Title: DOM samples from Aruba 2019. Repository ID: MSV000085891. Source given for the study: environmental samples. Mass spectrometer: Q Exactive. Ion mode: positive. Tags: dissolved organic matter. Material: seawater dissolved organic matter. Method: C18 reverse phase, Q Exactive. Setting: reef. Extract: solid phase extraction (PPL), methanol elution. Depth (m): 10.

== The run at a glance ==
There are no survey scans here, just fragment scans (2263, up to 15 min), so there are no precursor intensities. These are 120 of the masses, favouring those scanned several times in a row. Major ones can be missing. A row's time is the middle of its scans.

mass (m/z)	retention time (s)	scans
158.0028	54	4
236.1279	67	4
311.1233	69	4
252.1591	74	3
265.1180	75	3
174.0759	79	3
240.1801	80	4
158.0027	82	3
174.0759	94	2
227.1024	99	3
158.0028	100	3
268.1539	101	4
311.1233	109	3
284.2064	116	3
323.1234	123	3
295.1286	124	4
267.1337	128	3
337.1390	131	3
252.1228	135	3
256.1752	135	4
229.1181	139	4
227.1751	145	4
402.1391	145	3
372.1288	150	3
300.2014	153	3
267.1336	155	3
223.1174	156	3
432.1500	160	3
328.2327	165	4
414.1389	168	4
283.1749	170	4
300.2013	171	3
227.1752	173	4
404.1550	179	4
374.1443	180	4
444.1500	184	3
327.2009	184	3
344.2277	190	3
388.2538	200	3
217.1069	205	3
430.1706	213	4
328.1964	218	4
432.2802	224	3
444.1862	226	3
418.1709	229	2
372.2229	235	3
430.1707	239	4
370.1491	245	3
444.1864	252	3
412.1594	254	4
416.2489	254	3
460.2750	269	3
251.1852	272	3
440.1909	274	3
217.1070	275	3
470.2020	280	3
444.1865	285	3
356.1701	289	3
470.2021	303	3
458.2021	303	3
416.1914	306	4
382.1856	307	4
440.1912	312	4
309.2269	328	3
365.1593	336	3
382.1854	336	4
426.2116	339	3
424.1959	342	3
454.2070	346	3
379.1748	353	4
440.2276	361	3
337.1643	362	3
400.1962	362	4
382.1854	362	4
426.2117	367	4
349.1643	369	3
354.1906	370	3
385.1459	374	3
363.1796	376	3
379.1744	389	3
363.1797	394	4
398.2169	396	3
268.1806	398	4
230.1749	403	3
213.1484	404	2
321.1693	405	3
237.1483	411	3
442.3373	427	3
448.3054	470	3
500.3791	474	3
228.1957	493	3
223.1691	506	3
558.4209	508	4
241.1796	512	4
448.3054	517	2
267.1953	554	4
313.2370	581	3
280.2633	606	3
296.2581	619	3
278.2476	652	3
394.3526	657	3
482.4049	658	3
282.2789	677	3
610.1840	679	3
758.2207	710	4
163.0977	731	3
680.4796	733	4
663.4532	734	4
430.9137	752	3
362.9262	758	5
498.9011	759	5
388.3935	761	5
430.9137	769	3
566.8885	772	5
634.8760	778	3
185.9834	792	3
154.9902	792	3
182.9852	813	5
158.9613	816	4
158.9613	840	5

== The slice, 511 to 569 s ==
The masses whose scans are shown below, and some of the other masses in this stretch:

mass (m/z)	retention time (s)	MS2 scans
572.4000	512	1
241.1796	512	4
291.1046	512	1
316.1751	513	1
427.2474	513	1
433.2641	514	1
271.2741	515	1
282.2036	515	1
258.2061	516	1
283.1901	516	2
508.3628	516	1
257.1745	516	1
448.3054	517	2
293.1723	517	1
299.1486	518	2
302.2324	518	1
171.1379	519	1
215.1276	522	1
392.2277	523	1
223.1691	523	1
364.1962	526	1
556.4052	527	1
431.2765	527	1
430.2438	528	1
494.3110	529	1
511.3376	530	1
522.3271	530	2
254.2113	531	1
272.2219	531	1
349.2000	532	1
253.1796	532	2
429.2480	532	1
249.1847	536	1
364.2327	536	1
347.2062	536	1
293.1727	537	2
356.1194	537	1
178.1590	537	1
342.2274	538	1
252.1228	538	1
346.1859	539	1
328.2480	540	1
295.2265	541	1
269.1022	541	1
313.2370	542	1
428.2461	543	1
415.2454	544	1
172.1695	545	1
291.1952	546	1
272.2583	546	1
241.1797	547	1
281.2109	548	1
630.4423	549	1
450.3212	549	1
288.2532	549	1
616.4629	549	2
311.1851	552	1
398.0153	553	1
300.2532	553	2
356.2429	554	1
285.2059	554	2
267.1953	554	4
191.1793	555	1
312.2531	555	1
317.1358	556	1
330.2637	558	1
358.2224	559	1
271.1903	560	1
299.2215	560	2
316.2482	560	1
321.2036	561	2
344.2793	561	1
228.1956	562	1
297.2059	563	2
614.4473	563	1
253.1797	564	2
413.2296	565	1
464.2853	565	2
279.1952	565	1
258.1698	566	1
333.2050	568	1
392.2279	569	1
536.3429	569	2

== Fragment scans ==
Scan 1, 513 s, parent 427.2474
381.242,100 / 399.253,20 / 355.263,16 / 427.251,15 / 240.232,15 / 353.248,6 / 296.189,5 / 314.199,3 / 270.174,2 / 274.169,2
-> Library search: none. Formula: undetermined. Neutral losses: CO to 399.253, CH2O2 to 381.242.

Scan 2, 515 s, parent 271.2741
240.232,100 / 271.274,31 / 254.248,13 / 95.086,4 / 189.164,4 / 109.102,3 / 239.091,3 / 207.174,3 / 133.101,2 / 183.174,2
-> [M+H]+ of C16H34N2O; a weak lead is N-[3-(methylamino)propyl]dodecanamide, CCCCCCCCCCCC(=O)NCCCNC or something close to it. (p = 0.65).
Annotated peaks:
  95.086 C7H11+
  240.232 C15H30NO+ (CH5N lost)
  254.248 C16H32NO+ (NH3 lost)
  271.274 C16H35N2O+ precursor

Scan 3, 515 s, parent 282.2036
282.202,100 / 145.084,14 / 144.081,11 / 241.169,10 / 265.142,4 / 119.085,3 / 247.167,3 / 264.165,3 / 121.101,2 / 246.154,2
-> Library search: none. Formula: undetermined. Neutral losses: H2O + NH3 to 247.167.

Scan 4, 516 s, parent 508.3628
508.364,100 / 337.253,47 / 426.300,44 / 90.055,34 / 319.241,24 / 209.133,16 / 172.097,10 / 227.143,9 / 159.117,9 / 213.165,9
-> Tentative composition C29H50NO6+. (p = 0.69).
Annotated peaks:
  90.055 C3H8NO2+
  159.117 C12H15+
  172.097 C8H14NO3+
  209.133 C16H17+
  213.165 C16H21+
  227.143 C16H19O+
  426.300 C27H40NO3+
  508.364 C29H50NO6+ precursor

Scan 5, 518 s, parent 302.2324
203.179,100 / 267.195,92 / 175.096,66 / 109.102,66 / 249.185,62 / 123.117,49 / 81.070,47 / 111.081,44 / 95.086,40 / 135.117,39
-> C16H32NO4+; most likely C16H28O4 as [M+NH4]+. No structure assigned. (p = 0.88).
Annotated peaks:
  81.070 C6H9+
  95.086 C7H11+
  109.102 C8H13+
  111.081 C7H11O+
  123.117 C9H15+
  135.117 C10H15+
  175.096 C8H15O4+
  203.179 C15H23+
  249.185 C16H25O2+ (2 H2O + NH3 lost)
  267.195 C16H27O3+ (H2O + NH3 lost)

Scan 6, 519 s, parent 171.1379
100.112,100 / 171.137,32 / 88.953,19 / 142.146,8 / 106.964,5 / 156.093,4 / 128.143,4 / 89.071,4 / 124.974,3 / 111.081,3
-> C10H19O2+; most likely C10H18O2 as [M+H]+. No structure assigned. Much of the strong signal is not assigned to this ion.

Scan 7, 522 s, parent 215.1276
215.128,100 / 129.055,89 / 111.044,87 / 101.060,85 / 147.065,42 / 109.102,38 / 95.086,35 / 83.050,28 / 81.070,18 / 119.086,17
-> C11H19O4+; most likely C11H18O4 as [M+H]+. No structure assigned. (p = 0.76).
Annotated peaks:
  81.070 C6H9+
  83.050 C5H7O+
  95.086 C7H11+
  101.060 C5H9O2+
  109.102 C8H13+
  111.044 C6H7O2+
  119.086 C9H11+
  129.055 C6H9O3+ (C5H10O lost)
  147.065 C6H11O4+ (C5H8 lost)
  215.128 C11H19O4+ precursor

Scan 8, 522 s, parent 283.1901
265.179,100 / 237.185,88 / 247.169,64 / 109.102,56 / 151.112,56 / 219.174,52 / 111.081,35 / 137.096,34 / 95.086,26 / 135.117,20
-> Composition C16H27O4+; not identified further. (p = 1.00).
Annotated peaks:
  95.086 C7H11+
  109.102 C8H13+
  111.081 C7H11O+
  135.117 C10H15+
  137.096 C9H13O+
  151.112 C10H15O+
  219.174 C15H23O+ (CH2O2 + H2O lost)
  237.185 C15H25O2+ (CH2O2 lost)
  247.169 C16H23O2+ (2 H2O lost)

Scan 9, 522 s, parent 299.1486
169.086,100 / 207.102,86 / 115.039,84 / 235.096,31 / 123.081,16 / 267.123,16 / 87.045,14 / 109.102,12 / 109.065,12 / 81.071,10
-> C15H23O6+; most likely C15H22O6 as [M+H]+. No structure assigned. (p = 0.86).
Annotated peaks:
  81.071 C6H9+
  87.045 C4H7O2+
  109.065 C7H9O+
  109.102 C8H13+
  115.039 C5H7O3+
  123.081 C8H11O+
  169.086 C9H13O3+
  207.102 C12H15O3+ (C3H8O3 lost)
  235.096 C13H15O4+
  267.123 C14H19O5+ (CH4O lost)

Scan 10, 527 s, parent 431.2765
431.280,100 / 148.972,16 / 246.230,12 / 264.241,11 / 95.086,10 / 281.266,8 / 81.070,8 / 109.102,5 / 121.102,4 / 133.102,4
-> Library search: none. Formula: undetermined. By mass alone: 81.070 C6H9+.

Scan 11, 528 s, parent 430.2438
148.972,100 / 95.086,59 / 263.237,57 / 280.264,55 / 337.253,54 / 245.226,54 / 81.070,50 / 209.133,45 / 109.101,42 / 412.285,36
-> Tentative composition C21H36NO8+. This spectrum alone may not be enough to confirm it. (p = 0.51).
Annotated peaks:
  81.070 C6H9+
  95.086 C7H11+
  109.101 C8H13+
  209.133 C16H17+
  245.226 C18H29+
  263.237 C18H31O+
  280.264 C18H34NO+

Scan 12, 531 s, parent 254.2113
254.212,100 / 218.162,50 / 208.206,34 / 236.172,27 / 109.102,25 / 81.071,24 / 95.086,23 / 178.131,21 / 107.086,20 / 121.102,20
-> Composition C15H28NO2+; not identified further. (p = 0.98).
Annotated peaks:
  81.071 C6H9+
  95.086 C7H11+
  107.086 C8H11+
  109.102 C8H13+
  121.102 C9H13+
  208.206 C14H26N+ (CH2O2 lost)
  254.212 C15H28NO2+ precursor

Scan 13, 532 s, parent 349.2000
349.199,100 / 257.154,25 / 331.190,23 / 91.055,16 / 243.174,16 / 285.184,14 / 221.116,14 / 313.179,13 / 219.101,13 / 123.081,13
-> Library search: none. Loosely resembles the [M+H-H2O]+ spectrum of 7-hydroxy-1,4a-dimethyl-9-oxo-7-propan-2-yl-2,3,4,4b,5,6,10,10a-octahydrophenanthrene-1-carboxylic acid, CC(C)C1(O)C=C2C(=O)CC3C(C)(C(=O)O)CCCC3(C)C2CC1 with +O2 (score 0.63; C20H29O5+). Ranked ion formulas (unconfirmed): C20H29O5+, score 0.88. Assuming C20H29O5+: assigned product ions: 331.190 C20H27O4+, 257.154 C17H21O2+, 243.174 C17H23O+, 123.081 C8H11O+, 91.055 C7H7+. Neutral losses: H2O to 331.190, 2 H2O to 313.179, CH2O2 + H2O to 285.184.

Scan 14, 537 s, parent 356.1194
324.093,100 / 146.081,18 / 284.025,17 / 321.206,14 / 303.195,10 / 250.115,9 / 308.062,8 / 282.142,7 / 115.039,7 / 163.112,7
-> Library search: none. Formula: undetermined. Neutral losses: CH4O to 324.093. By mass alone: 146.081 C6H12NO3+, 115.039 C5H7O3+.

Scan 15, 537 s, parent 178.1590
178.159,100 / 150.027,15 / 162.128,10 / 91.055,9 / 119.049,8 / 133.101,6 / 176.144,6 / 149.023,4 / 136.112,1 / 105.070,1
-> Composition C12H20N+; not identified further.

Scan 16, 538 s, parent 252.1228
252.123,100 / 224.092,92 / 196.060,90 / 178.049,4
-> Likely CCOC(=O)c1cc(C(=O)OCC)c(C)nc1C (C13H17NO4, [M+H]+). (p = 0.73). Class: Pyridines and derivatives.
Candidates for C13H17NO4 [M+H]+, with the chance of each:
  CCOC(=O)c1cc(C(=O)OCC)c(C)nc1C: 73%
  diethyl 2-ethylpyridine-3,5-dicarboxylate, CCOC(=O)c1cnc(CC)c(C(=O)OCC)c1: 8%
  none of these: 19%
Annotated peaks:
  178.049 C9H8NO3+ (C4H10O lost)
  196.060 C9H10NO4+ (C4H8 lost)
  224.092 C11H14NO4+ (C2H4 lost)
  252.123 C13H18NO4+ precursor

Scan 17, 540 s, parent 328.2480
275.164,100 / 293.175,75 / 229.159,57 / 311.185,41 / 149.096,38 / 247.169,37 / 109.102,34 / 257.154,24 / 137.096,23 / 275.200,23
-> Tentative composition C18H34NO4+. (p = 0.59).
Annotated peaks:
  109.102 C8H13+
  137.096 C9H13O+
  149.096 C10H13O+
  229.159 C16H21O+
  247.169 C16H23O2+
  275.200 C18H27O2+ (2 H2O + NH3 lost)

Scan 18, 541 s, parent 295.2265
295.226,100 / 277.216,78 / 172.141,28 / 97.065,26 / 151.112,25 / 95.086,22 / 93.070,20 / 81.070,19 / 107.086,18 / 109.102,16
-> C18H31O3+; most likely C18H30O3 as [M+H]+. No structure assigned. (p = 0.88).
Annotated peaks:
  81.070 C6H9+
  93.070 C7H9+
  95.086 C7H11+
  97.065 C6H9O+
  107.086 C8H11+
  109.102 C8H13+
  151.112 C10H15O+
  277.216 C18H29O2+ (H2O lost)
  295.226 C18H31O3+ precursor

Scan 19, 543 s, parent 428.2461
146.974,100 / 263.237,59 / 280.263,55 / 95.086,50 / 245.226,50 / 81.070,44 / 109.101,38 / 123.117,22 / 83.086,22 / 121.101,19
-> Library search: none. Ranked ion formulas (unconfirmed): C22H38NO5S+, score 0.84. Assuming C22H38NO5S+: fragment formulas: 280.263 C18H34NO+, 263.237 C18H31O+, 245.226 C18H29+, 146.974 C4H3O4S+, 123.117 C9H15+, 121.101 C9H13+, 109.101 C8H13+, 95.086 C7H11+, 83.086 C6H11+, 81.070 C6H9+.

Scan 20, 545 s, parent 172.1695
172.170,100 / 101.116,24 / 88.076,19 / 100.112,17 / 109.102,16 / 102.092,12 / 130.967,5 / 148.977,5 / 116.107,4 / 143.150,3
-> C10H22NO+; most likely C10H21NO as [M+H]+. No structure assigned. (p = 0.95).
Candidates for C10H21NO [M+H]+, with the chance of each:
  Decanamide, CCCCCCCCCC(N)=O: 44%
  none of these: 56%
Annotated peaks:
  88.076 C4H10NO+ (C6H12 lost)
  100.112 C6H14N+ (C4H8O lost)
  102.092 C5H12NO+ (C5H10 lost)
  109.102 C8H13+
  116.107 C6H14NO+ (C4H8 lost)
  172.170 C10H22NO+ precursor

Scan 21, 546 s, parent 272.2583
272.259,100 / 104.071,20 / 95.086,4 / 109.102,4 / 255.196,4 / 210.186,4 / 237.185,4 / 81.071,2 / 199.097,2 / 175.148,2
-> C16H34NO2+; most likely C16H33NO2 as [M+H]+. No structure assigned. (p = 0.90).
Candidates for C16H33NO2 [M+H]+, with the chance of each:
  2-(Dodecyldimethylammonio)acetate, CCCCCCCCCCCC[N+](C)(C)CC(=O)[O-]: 10%
  none of these: 90%
Annotated peaks:
  81.071 C6H9+
  95.086 C7H11+
  104.071 C4H10NO2+
  109.102 C8H13+
  210.186 C13H24NO+
  272.259 C16H34NO2+ precursor

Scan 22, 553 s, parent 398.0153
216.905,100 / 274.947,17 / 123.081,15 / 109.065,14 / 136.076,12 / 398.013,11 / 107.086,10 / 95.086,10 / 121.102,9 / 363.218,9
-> C17H18BrClNO3+; most likely C17H17BrClNO3 as [M+H]+. No structure assigned. (p = 0.75).
Annotated peaks:
  95.086 C7H11+
  107.086 C8H11+
  109.065 C7H9O+
  121.102 C9H13+
  123.081 C8H11O+
  136.076 C8H10NO+
  216.905 C7H3BrClO+
  274.947 C10H9BrClO2+
  398.013 C17H18BrClNO3+ precursor

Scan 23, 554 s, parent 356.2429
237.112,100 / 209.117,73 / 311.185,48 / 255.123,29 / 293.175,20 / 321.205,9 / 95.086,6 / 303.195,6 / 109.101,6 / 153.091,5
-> C19H34NO5+; most likely C19H30O5 as [M+NH4]+. No structure assigned. (p = 0.84).
Annotated peaks:
  95.086 C7H11+
  109.101 C8H13+
  153.091 C9H13O2+
  209.117 C12H17O3+
  255.123 C13H19O5+
  293.175 C17H25O4+
  303.195 C19H27O3+ (2 H2O + NH3 lost)
  311.185 C17H27O5+ (C2H7N lost)

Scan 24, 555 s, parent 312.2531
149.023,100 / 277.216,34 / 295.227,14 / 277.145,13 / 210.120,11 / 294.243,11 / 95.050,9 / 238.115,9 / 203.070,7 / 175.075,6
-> Composition C18H34NO3+; not identified further.

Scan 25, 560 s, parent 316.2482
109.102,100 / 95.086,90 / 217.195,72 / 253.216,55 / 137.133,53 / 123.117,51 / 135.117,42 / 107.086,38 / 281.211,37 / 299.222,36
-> C17H34NO4+; most likely C17H30O4 as [M+NH4]+. No structure assigned. (p = 0.99).
Annotated peaks:
  95.086 C7H11+
  107.086 C8H11+
  109.102 C8H13+
  123.117 C9H15+
  135.117 C10H15+
  137.133 C10H17+
  217.195 C16H25+
  253.216 C16H29O2+ (CH5NO2 lost)
  281.211 C17H29O3+ (H2O + NH3 lost)
  299.222 C17H31O4+ (NH3 lost)

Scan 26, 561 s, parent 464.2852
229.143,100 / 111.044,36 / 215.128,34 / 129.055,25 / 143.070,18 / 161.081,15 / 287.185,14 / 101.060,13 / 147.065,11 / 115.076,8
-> C22H42NO9+; most likely C22H38O9 as [M+NH4]+. No structure assigned. (p = 0.98).
Annotated peaks:
  101.060 C5H9O2+
  111.044 C6H7O2+
  115.076 C6H11O2+
  129.055 C6H9O3+
  143.070 C7H11O3+
  147.065 C6H11O4+
  161.081 C7H13O4+
  215.128 C11H19O4+
  229.143 C12H21O4+
  287.185 C15H27O5+

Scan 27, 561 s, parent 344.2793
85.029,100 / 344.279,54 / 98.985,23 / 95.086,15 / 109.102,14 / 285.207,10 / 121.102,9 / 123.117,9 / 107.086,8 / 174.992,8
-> Composition C19H38NO4+; not identified further. (p = 1.00). Class: Fatty Acyls.
Annotated peaks:
  85.029 C4H5O2+
  95.086 C7H11+
  107.086 C8H11+
  109.102 C8H13+
  121.102 C9H13+
  123.117 C9H15+
  285.207 C16H29O4+ (C3H9N lost)
  344.279 C19H38NO4+ precursor

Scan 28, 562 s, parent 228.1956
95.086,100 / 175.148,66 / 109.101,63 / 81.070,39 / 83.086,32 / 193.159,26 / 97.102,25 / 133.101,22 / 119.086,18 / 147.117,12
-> Composition C13H26NO2+; not identified further. (p = 1.00).
Annotated peaks:
  81.070 C6H9+
  83.086 C6H11+
  95.086 C7H11+
  97.102 C7H13+
  109.101 C8H13+
  119.086 C9H11+
  133.101 C10H13+
  147.117 C11H15+
  175.148 C13H19+ (2 H2O + NH3 lost)
  193.159 C13H21O+ (H2O + NH3 lost)

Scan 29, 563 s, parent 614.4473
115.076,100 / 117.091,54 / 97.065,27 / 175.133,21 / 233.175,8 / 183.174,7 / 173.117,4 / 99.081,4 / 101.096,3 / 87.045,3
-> C30H64NO11+; most likely C30H60O11 as [M+NH4]+. No structure assigned. (p = 0.95). Class: Organooxygen compounds.
Candidates for C30H60O11 [M+NH4]+, with the chance of each:
  CC(O)COC(C)COC(C)COC(C)COC(C)COC(C)COC(C)COC(C)COC(C)COCC1CO1 (in silico): 14%
  CC(CO)OCC(C)OCC(C)OCC(C)OCC(C)OCC(C)OCC(C)OCC(C)OCC(C)OCC1CO1 (in silico): 3%
  none of these: 83%
Annotated peaks:
  97.065 C6H9O+
  115.076 C6H11O2+
  117.091 C6H13O2+
  175.133 C9H19O3+
  183.174 C12H23O+
  233.175 C12H25O4+

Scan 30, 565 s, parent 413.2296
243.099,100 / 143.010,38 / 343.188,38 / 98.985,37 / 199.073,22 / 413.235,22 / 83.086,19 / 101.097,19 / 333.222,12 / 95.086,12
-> C18H38O8P+; most likely C18H37O8P as [M+H]+. No structure assigned. (p = 0.90). Class: Organic phosphoric acids and derivatives.
Annotated peaks:
  83.086 C6H11+
  95.086 C7H11+
  98.985 H4O4P+
  101.097 C6H13O+
  143.010 C2H8O5P+
  199.073 C6H16O5P+
  243.099 C8H20O6P+
  343.188 C14H32O7P+ (C4H6O lost)
  413.235 C18H38O8P+ precursor

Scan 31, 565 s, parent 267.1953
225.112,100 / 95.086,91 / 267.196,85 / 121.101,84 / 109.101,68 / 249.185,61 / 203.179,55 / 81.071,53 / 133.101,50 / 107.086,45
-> Composition C16H27O3+; not identified further. (p = 0.97).
Annotated peaks:
  81.071 C6H9+
  95.086 C7H11+
  107.086 C8H11+
  109.101 C8H13+
  121.101 C9H13+
  133.101 C10H13+
  203.179 C15H23+ (CH2O2 + H2O lost)
  249.185 C16H25O2+ (H2O lost)
  267.196 C16H27O3+ precursor

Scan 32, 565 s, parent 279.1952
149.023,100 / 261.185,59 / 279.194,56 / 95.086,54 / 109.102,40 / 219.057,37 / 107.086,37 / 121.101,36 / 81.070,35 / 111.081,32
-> Composition C17H27O3+; not identified further. (p = 1.00).
Annotated peaks:
  81.070 C6H9+
  95.086 C7H11+
  107.086 C8H11+
  109.102 C8H13+
  111.081 C7H11O+
  121.101 C9H13+
  261.185 C17H25O2+ (H2O lost)
  279.194 C17H27O3+ precursor

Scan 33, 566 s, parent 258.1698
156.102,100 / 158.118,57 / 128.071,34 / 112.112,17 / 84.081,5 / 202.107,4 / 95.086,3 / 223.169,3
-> Composition C13H24NO4+; not identified further. (p = 1.00).
Annotated peaks:
  84.081 C5H10N+
  112.112 C7H14N+
  128.071 C6H10NO2+
  156.102 C8H14NO2+
  158.118 C8H16NO2+
  202.107 C9H16NO4+ (C4H8 lost)

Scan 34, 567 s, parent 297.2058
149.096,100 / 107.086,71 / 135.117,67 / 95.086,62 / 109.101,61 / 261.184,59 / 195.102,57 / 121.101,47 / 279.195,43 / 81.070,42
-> Composition C17H29O4+; not identified further. (p = 0.99).
Annotated peaks:
  81.070 C6H9+
  95.086 C7H11+
  107.086 C8H11+
  109.101 C8H13+
  121.101 C9H13+
  135.117 C10H15+
  149.096 C10H13O+
  195.102 C11H15O3+
  261.184 C17H25O2+ (2 H2O lost)
  279.195 C17H27O3+ (H2O lost)

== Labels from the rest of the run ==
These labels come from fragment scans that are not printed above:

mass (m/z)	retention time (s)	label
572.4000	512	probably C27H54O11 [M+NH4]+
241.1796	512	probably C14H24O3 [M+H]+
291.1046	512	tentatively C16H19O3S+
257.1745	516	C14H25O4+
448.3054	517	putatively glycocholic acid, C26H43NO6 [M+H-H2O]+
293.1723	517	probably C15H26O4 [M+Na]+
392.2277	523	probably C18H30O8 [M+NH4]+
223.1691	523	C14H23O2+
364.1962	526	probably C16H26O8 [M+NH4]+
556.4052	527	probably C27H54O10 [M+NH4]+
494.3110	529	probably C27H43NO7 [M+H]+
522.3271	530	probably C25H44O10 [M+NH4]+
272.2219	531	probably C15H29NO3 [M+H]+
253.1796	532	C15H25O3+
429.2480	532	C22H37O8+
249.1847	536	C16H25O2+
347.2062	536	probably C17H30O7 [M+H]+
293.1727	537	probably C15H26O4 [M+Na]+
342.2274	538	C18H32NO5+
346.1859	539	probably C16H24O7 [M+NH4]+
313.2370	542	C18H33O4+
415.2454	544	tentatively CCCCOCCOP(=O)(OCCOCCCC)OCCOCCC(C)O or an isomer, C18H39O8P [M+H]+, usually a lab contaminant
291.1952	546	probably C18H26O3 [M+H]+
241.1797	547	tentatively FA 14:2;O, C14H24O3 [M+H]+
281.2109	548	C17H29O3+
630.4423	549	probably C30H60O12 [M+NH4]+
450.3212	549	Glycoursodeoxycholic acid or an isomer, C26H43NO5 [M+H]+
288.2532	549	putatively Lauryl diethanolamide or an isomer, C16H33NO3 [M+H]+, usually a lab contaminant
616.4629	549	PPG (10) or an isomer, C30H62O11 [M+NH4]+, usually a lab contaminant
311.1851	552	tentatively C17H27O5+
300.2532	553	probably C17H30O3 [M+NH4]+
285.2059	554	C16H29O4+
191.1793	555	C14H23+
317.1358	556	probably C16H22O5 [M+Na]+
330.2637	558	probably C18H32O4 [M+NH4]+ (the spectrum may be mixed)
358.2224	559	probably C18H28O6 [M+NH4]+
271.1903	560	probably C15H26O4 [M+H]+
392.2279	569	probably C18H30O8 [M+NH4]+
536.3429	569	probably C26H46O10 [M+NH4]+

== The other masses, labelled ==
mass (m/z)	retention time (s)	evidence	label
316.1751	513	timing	probably [M+NH4]+ of the molecule that gives 299.1486 (C15H22O6)
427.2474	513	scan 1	unknown
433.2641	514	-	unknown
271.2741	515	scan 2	tentatively N-[3-(methylamino)propyl]dodecanamide or an isomer, C16H34N2O [M+H]+, usually a lab contaminant
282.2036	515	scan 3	unknown
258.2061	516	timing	probably [M+NH4]+ of the molecule that gives 241.1796 (C14H24O3)
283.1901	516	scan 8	C16H27O4+
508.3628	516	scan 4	tentatively C29H50NO6+
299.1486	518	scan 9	probably C15H22O6 [M+H]+
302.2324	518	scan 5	probably C16H28O4 [M+NH4]+
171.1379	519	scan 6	probably C10H18O2 [M+H]+ (the spectrum may be mixed)
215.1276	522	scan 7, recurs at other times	probably C11H18O4 [M+H]+ (perhaps background, or a peak's tail)
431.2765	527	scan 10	unknown
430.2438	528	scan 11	tentatively C21H36NO8+
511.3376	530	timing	probably [M+NH4]+ of the molecule that gives 494.3110 (C27H43NO7)
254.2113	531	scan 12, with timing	probably [M+H-H2O]+ of the molecule that gives 272.2219 (C15H29NO3)
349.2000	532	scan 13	unknown
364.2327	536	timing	probably [M+NH4]+ of the molecule that gives 347.2062 (C17H30O7)
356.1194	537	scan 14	unknown
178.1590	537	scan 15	probably C12H20N+
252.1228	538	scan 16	likely CCOC(=O)c1cc(C(=O)OCC)c(C)nc1C, C13H17NO4 [M+H]+
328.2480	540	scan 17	tentatively C18H34NO4+
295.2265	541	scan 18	probably C18H30O3 [M+H]+
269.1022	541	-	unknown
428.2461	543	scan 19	unknown
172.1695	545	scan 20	probably C10H21NO [M+H]+
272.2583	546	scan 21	probably C16H33NO2 [M+H]+
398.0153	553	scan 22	probably C17H17BrClNO3 [M+H]+
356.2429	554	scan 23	probably C19H30O5 [M+NH4]+
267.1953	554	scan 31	C16H27O3+
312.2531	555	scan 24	probably C18H34NO3+
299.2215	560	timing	probably [M+H]+ of the molecule that gives 316.2482 (C17H30O4)
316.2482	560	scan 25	probably C17H30O4 [M+NH4]+
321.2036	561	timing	probably [M+Na]+ of the molecule that gives 316.2482 (C17H30O4)
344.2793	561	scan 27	C19H38NO4+
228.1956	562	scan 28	C13H26NO2+
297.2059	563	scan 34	C17H29O4+
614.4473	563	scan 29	probably C30H60O11 [M+NH4]+
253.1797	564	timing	probably [M+H-H2O]+ of the molecule that gives 271.1903 (C15H26O4)
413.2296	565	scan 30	probably C18H37O8P [M+H]+
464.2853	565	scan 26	probably C22H38O9 [M+NH4]+
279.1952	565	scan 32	C17H27O3+
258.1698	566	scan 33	C13H24NO4+
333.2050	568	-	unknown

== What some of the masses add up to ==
- At 512 s, 2 masses probably come from one molecule, C14H24O3: 241.1796 [M+H]+ and 258.2061 [M+NH4]+.
- At 518 s, 2 masses probably come from one molecule, C15H22O6: 299.1486 [M+H]+ and 316.1751 [M+NH4]+.
- At 529 s, 2 masses probably come from one molecule, C27H43NO7: 494.3110 [M+H]+ and 511.3376 [M+NH4]+.
- At 531 s, 2 masses probably come from one molecule, C15H29NO3: 272.2219 [M+H]+ and 254.2113 [M+H-H2O]+.
- At 536 s, 2 masses probably come from one molecule, C17H30O7: 347.2062 [M+H]+ and 364.2327 [M+NH4]+.
- At 560 s, 2 masses probably come from one molecule, C15H26O4: 271.1903 [M+H]+ and 253.1797 [M+H-H2O]+.
- At 560 s, 3 masses probably come from one molecule, C17H30O4: 316.2482 [M+NH4]+, 299.2215 [M+H]+ and 321.2036 [M+Na]+.